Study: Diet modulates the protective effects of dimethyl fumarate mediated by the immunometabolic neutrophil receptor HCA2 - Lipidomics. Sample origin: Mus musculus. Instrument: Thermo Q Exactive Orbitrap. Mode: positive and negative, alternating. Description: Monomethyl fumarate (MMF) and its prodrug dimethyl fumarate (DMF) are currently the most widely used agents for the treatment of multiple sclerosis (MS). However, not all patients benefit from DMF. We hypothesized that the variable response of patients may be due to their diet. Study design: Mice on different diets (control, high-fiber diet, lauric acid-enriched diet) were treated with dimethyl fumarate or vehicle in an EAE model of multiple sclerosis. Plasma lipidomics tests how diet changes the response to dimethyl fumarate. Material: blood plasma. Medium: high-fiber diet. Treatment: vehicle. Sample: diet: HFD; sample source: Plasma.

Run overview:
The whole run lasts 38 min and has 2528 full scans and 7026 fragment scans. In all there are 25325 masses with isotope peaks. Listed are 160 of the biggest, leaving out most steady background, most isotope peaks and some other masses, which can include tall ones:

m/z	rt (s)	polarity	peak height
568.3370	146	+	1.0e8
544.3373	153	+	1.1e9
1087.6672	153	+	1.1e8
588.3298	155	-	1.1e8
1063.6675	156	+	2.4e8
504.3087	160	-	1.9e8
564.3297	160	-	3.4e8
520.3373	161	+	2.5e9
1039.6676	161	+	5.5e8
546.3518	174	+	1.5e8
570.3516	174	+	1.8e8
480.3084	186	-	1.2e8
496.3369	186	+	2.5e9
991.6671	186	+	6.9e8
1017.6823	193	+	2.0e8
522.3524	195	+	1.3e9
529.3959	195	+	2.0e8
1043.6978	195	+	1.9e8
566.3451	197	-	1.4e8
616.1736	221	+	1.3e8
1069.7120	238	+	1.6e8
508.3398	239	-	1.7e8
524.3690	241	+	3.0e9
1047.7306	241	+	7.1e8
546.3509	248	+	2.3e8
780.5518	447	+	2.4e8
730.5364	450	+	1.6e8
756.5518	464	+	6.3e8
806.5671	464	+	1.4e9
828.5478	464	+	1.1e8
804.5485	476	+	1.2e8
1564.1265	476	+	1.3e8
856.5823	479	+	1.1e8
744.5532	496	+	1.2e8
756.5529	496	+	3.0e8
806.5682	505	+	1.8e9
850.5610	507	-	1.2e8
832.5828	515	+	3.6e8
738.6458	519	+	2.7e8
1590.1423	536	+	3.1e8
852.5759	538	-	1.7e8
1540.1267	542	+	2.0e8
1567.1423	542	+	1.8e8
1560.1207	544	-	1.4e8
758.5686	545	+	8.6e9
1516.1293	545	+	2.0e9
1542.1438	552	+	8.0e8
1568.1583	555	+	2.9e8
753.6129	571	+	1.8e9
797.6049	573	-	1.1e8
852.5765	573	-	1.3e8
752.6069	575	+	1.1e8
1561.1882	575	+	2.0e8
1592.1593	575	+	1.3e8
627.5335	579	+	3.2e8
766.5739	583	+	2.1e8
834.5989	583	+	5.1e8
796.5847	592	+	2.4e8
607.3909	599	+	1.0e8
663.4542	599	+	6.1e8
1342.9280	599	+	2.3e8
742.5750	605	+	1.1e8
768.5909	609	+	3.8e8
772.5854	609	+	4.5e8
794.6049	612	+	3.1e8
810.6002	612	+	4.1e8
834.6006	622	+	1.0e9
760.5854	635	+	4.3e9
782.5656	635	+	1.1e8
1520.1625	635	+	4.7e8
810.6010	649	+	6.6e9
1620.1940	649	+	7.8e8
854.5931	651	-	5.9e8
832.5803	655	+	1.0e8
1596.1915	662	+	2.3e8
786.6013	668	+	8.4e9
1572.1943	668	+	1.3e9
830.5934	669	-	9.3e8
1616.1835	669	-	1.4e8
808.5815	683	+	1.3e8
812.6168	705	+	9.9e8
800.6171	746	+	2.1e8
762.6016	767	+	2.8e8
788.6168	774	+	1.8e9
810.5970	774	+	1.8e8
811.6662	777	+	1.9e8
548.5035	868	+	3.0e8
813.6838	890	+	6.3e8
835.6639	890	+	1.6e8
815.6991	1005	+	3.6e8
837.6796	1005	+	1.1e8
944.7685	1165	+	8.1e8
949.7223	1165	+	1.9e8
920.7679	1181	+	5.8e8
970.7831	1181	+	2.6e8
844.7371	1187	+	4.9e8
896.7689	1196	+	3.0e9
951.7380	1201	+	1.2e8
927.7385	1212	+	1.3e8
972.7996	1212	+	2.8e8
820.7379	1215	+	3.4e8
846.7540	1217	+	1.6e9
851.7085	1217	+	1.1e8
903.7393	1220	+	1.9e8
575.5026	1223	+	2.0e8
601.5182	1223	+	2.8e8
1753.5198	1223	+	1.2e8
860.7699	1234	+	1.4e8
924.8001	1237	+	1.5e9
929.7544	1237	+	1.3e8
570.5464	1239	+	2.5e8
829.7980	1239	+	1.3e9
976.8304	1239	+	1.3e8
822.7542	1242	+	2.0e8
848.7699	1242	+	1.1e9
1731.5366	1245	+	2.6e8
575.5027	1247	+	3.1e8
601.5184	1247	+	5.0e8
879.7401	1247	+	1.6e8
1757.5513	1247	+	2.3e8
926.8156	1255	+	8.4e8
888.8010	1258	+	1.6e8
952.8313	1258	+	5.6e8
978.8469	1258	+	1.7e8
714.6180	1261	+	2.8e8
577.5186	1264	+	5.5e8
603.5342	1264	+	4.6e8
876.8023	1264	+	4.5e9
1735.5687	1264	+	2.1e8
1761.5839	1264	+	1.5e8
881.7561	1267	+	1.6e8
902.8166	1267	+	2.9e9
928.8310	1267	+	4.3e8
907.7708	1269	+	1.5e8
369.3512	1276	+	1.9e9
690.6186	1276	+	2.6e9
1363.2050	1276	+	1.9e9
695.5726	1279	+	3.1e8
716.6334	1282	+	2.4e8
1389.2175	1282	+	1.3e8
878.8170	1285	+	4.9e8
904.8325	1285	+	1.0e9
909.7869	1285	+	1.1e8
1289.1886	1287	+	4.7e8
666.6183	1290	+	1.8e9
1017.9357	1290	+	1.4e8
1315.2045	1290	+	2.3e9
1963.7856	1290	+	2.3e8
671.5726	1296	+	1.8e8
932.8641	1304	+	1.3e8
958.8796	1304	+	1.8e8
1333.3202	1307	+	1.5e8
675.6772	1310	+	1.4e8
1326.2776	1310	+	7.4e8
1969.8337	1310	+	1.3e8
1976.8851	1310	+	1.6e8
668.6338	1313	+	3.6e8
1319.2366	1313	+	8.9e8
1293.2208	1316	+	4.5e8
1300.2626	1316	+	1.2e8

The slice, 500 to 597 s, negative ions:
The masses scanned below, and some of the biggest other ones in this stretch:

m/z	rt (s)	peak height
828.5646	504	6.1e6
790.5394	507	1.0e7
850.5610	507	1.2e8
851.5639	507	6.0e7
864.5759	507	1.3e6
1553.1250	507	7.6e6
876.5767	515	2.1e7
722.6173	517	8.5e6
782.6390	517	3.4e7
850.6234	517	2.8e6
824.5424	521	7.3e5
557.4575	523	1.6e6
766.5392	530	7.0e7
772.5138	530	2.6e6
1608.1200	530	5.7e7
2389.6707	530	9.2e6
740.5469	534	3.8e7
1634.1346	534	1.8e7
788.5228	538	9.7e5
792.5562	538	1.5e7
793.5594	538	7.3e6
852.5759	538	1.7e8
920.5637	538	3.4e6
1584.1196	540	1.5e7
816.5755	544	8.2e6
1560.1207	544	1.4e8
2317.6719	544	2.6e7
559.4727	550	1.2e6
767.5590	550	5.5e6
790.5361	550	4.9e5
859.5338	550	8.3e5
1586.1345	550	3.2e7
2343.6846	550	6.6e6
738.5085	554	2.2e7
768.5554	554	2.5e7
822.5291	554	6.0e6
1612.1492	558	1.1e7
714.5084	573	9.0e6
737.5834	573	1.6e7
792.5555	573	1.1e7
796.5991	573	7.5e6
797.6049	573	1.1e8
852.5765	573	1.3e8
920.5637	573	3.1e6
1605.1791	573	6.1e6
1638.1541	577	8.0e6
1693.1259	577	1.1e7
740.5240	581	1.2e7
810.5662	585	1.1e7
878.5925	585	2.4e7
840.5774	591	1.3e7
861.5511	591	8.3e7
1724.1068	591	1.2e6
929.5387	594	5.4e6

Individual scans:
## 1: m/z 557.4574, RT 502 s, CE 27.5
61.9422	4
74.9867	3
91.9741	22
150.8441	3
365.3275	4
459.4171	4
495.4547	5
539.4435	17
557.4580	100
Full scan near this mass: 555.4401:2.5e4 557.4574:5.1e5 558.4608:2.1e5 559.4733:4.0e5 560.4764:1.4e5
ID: The ion is C36H61O4-. A better scan would help confirm this.

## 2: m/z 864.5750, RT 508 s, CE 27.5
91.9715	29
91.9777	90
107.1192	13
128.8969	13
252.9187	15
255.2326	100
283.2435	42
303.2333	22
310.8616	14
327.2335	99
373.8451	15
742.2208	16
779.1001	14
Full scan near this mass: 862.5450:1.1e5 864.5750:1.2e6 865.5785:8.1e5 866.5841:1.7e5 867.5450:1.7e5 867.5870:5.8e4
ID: Tentative composition C48H83NO10P-.
Peaks:
- m/z 303.2333 C20H31O2-
- m/z 283.2435 C21H31-
- m/z 255.2326 C16H31O2-

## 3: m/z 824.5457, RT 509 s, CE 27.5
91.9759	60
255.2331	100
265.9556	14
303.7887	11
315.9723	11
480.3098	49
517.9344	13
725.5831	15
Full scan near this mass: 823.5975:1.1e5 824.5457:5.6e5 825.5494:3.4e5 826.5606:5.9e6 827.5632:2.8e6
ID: A weak lead: PC 36:5, C44H78NO8P, [M+HCOO]-. Estimated probability 0.59.
Peaks:
- m/z 480.3098 C23H47NO7P-
- m/z 255.2331 C16H31O2-

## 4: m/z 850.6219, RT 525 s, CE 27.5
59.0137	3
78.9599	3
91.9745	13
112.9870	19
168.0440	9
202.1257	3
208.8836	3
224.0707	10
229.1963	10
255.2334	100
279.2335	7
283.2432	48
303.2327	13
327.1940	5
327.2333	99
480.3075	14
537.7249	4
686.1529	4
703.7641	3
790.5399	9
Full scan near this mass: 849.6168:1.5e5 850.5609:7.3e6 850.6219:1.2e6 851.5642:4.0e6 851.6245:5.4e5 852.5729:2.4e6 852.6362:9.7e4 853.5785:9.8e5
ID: A weak lead: SM 42:6;O2, C47H85N2O6P, [M+HCOO]-. The selected precursor is its M+1 isotope peak. Estimated probability 0.62. The spectrum may be mixed.

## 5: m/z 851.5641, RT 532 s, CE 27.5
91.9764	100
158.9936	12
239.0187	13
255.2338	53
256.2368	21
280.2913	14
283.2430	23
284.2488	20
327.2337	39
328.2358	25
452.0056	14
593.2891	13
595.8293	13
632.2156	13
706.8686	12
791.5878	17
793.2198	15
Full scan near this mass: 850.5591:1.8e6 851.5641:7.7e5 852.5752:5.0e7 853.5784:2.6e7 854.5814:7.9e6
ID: Probably PC 38:6, C46H80NO8P, as [M+HCOO]-. The selected precursor is its M+1 isotope peak. Estimated probability 0.72.

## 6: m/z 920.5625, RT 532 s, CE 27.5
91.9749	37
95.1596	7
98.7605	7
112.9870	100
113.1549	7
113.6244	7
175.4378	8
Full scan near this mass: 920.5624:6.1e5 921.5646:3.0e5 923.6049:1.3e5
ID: The ion is C48H84NNaO12P-. Another ion of the same compound would help confirm this. Estimated probability 0.93.
Peaks:
- m/z 112.9870 C2H2NaO4-

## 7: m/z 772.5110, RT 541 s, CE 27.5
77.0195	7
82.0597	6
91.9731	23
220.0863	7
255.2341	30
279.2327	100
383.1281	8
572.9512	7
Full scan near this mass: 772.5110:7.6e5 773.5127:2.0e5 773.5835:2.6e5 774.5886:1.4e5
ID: Probably PS 35:2, C41H76NO10P, as [M-H]-. Estimated probability 0.71.
Peaks:
- m/z 279.2327 C18H31O2-
- m/z 255.2341 C16H31O2-

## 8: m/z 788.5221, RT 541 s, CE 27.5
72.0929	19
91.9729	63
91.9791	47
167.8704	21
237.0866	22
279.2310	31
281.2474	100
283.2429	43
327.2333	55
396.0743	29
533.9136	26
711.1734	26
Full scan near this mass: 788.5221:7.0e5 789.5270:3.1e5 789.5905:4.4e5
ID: Ion C45H75NO8P-, likely [M-H]- of C45H76NO8P; structure open.

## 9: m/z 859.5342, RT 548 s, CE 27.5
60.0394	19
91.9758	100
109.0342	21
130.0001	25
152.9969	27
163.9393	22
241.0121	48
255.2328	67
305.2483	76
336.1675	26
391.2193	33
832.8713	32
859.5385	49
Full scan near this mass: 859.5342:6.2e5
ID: Fragments are those of a phosphatidylinositol. Mass fits PI 16:0_20:3, C45H81O13P, as [M-H]-.
Peaks:
- m/z 859.5385 C45H80O13P- precursor
- m/z 305.2483 C20H33O2-
- m/z 255.2328 C16H31O2-
- m/z 241.0121 C6H10O8P-
- m/z 152.9969 C3H6O5P-

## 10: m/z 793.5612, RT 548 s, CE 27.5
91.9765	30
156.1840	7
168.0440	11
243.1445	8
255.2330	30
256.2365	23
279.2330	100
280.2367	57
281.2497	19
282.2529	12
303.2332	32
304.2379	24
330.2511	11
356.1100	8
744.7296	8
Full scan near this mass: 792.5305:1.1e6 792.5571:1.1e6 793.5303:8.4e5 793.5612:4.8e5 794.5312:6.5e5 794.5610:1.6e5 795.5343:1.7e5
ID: Tentatively PE-NMe2(20:4(8Z,11Z,14Z,17Z)/18:1(11Z)), CCC=CCC=CCC=CCC=CCCCCCCC(=O)OCC(COP(=O)(O)OCCN(C)C)OC(=O)CCCCCCCCCC=CCCCCCC or a related isomer (C45H80NO8P, [M-H]-). Estimated probability 0.52. Class: Glycerophospholipids. The selected precursor is its M+1 isotope peak. The spectrum may be mixed.

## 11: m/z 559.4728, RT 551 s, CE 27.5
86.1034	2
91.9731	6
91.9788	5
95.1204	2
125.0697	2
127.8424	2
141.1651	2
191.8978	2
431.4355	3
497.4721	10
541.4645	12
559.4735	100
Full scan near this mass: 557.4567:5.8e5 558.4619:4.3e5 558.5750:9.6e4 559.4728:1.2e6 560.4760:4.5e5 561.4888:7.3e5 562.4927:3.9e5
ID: The ion is C36H63O4-. A better scan would help confirm this.

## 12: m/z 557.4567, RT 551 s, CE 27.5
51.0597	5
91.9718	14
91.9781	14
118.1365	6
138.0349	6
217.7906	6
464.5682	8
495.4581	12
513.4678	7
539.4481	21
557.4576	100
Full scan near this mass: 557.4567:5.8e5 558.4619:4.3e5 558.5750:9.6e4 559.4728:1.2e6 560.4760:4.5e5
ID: Neutral losses: H2O to 539.4481, CO2 to 513.4678. Small ions: 118.1365 C5H16N3-.

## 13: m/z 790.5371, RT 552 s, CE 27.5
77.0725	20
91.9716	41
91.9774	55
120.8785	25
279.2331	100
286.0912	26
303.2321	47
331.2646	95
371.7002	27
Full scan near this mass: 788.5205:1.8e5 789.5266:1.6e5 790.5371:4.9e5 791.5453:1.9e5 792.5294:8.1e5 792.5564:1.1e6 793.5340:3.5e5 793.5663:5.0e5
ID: Probably PE 38:3, C43H80NO8P, as [M+Na-2H]-. Another ion of the same compound would help confirm this. Estimated probability 0.85.

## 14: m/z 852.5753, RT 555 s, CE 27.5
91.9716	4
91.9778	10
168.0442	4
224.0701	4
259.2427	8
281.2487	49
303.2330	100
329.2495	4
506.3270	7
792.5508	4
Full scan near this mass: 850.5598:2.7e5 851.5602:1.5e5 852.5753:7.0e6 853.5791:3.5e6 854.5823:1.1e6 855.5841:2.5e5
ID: Level 3: PC 18:1_20:4 | C46H82NO8P | [M+HCOO]-.
Peaks:
- m/z 792.5508 C45H79NO8P-
- m/z 506.3270 C25H49NO7P-
- m/z 303.2330 C20H31O2-
- m/z 281.2487 C18H33O2-
- m/z 259.2427 C19H31-
- m/z 224.0701 C7H15NO5P-
- m/z 168.0442 C4H11NO4P-

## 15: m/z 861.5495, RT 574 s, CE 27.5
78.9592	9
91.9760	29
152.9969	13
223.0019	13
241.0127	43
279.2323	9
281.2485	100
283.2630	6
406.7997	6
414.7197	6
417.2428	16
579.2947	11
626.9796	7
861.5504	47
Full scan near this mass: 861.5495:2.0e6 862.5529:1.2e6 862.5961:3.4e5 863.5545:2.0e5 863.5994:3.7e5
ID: phosphatidylinositol; PI 18:1_18:1; C45H83O13P; [M-H]-. Chain lengths come from the fragments; sn-positions and double-bond positions are open.
Peaks:
- m/z 861.5504 C45H82O13P- precursor
- m/z 579.2947 C27H48O11P-
- m/z 283.2630 C18H35O2-
- m/z 281.2485 C18H33O2-
- m/z 279.2323 C18H31O2-
- m/z 241.0127 C6H10O8P-
- m/z 223.0019 C6H8O7P-
- m/z 152.9969 C3H6O5P-
- m/z 78.9592 O3P-

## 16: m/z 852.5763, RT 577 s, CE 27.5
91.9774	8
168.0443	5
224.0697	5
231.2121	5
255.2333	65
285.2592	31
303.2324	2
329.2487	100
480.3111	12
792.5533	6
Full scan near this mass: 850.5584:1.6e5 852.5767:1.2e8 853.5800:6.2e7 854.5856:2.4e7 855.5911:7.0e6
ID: PC 16:0_22:5, C46H82NO8P, [M+HCOO]-; phosphatidylcholine by its class-specific fragments.
Peaks:
- m/z 792.5533 C45H79NO8P-
- m/z 480.3111 C23H47NO7P-
- m/z 329.2487 C22H33O2-
- m/z 285.2592 C21H33-
- m/z 255.2333 C16H31O2-
- m/z 231.2121 C17H27-
- m/z 224.0697 C7H15NO5P-
- m/z 168.0443 C4H11NO4P-

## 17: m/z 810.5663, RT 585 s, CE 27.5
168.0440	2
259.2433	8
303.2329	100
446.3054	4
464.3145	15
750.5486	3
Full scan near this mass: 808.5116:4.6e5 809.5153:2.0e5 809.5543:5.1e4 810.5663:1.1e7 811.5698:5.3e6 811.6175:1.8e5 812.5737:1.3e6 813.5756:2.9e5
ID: A weak lead: PC O-36:5, C44H80NO7P, [M+HCOO]-. Estimated probability 0.54.
Peaks:
- m/z 464.3145 C23H47NO6P-
- m/z 446.3054 C23H45NO5P-
- m/z 303.2329 C20H31O2-
- m/z 259.2433 C19H31-

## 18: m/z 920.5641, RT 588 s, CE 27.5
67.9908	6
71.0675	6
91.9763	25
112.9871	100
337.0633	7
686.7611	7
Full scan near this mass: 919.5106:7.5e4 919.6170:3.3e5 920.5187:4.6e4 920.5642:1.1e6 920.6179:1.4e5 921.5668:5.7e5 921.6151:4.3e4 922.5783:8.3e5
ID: Appears at about the same time as scan 16, and together they fit one molecule, C46H82NO8P, as [M+HCOO]- there and [M+HCOO+HCOONa]- here. The ion is then C48H84NNaO12P-.

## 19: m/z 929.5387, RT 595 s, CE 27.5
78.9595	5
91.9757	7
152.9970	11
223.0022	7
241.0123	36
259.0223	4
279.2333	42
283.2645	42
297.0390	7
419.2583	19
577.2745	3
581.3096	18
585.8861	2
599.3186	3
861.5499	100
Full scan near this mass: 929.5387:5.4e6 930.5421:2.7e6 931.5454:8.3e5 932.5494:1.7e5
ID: This mass peaks at the same time as that of scan 15, and the two masses fit one molecule, C45H83O13P, as [M-H]- there and [M-H+HCOONa]- here. Without that clue: Tentative composition C48H82O15P-. A better scan would help confirm this. Estimated probability 0.70.
Peaks:
- m/z 581.3096 C27H50O11P-
- m/z 283.2645 C18H35O2-
- m/z 279.2333 C18H31O2-
- m/z 241.0123 C6H10O8P-
- m/z 223.0022 C6H8O7P-
- m/z 152.9970 C3H6O5P-
- m/z 78.9595 O3P-

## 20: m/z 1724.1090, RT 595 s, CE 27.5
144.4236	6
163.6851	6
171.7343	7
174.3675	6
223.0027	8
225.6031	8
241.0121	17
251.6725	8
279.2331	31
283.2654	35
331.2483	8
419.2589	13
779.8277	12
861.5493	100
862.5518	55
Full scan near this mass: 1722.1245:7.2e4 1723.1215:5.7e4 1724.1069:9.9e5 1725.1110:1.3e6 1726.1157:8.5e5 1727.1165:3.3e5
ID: This mass peaks at the same time as that of scan 15, and the two masses fit one molecule, C45H83O13P, as [M-H]- there and [2M-H]- here. That would make the ion C90H165O26P2-.

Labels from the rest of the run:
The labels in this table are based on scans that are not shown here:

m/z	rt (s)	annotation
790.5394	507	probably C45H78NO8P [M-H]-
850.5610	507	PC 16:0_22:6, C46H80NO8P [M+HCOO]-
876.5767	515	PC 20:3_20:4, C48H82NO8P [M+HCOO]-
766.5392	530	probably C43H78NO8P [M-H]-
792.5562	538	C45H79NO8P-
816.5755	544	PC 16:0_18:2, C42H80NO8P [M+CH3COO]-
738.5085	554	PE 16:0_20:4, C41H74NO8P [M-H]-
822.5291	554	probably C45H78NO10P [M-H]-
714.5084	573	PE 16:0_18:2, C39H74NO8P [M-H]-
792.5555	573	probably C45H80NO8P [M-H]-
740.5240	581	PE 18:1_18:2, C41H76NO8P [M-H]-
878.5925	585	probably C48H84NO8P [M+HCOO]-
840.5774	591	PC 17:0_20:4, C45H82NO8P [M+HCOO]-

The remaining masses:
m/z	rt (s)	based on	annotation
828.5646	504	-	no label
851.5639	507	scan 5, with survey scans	probably an isotope peak of 850.5610
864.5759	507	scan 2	tentatively C48H83NO10P-
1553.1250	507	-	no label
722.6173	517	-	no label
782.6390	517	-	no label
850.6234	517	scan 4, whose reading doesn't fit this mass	no label
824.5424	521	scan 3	tentatively PC 36:5, C44H78NO8P [M+HCOO]-
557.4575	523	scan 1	probably C36H61O4-
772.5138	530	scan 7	likely PS 35:2, C41H76NO10P [M-H]-
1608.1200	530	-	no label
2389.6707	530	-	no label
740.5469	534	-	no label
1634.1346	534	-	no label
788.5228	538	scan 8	probably C45H76NO8P [M-H]-
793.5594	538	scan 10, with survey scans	probably an isotope peak of 792.5562
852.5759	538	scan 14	PC 18:1_20:4, C46H82NO8P [M+HCOO]-
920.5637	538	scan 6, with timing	probably [M+HCOO+HCOONa]- of the molecule that gives 852.5759 (PC 18:1_20:4)
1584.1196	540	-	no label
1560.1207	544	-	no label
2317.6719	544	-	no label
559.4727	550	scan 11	probably C36H63O4-
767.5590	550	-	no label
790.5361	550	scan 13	likely PE 38:3, C43H80NO8P [M+Na-2H]-
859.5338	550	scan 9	PI 16:0_20:3, C45H81O13P [M-H]-
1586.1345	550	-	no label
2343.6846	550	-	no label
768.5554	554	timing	probably [M-H]- of the molecule that gives 790.5361 (likely PE 38:3)
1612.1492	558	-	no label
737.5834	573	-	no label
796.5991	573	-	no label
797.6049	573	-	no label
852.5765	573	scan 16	PC 16:0_22:5, C46H82NO8P [M+HCOO]-
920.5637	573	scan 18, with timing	probably [M+HCOO+HCOONa]- of the molecule that gives 852.5765 (PC 16:0_22:5)
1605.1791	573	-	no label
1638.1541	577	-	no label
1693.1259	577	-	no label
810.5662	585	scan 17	tentatively PC O-36:5, C44H80NO7P [M+HCOO]-
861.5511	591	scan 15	PI 18:1_18:1, C45H83O13P [M-H]-
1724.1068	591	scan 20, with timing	probably [2M-H]- of the molecule that gives 861.5511 (PI 18:1_18:1)
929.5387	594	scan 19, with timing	tentatively C48H82O15P-, though it may just be [M-H+HCOONa]- of the molecule that gives 861.5511 (PI 18:1_18:1)

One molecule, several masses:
- At 538 s, 2 masses probably come from one molecule, PC 18:1_20:4 (C46H82NO8P): 852.5759 [M+HCOO]- and 920.5637 [M+HCOO+HCOONa]-.
- At 550 s, 2 masses probably come from one molecule, likely PE 38:3 (C43H80NO8P): 790.5361 [M+Na-2H]- and 768.5554 [M-H]-.
- At 573 s, 2 masses probably come from one molecule, PC 16:0_22:5 (C46H82NO8P): 852.5765 [M+HCOO]- and 920.5637 [M+HCOO+HCOONa]-.
- At 591 s, 2 masses probably come from one molecule, PI 18:1_18:1 (C45H83O13P): 861.5511 [M-H]- and 1724.1068 [2M-H]-.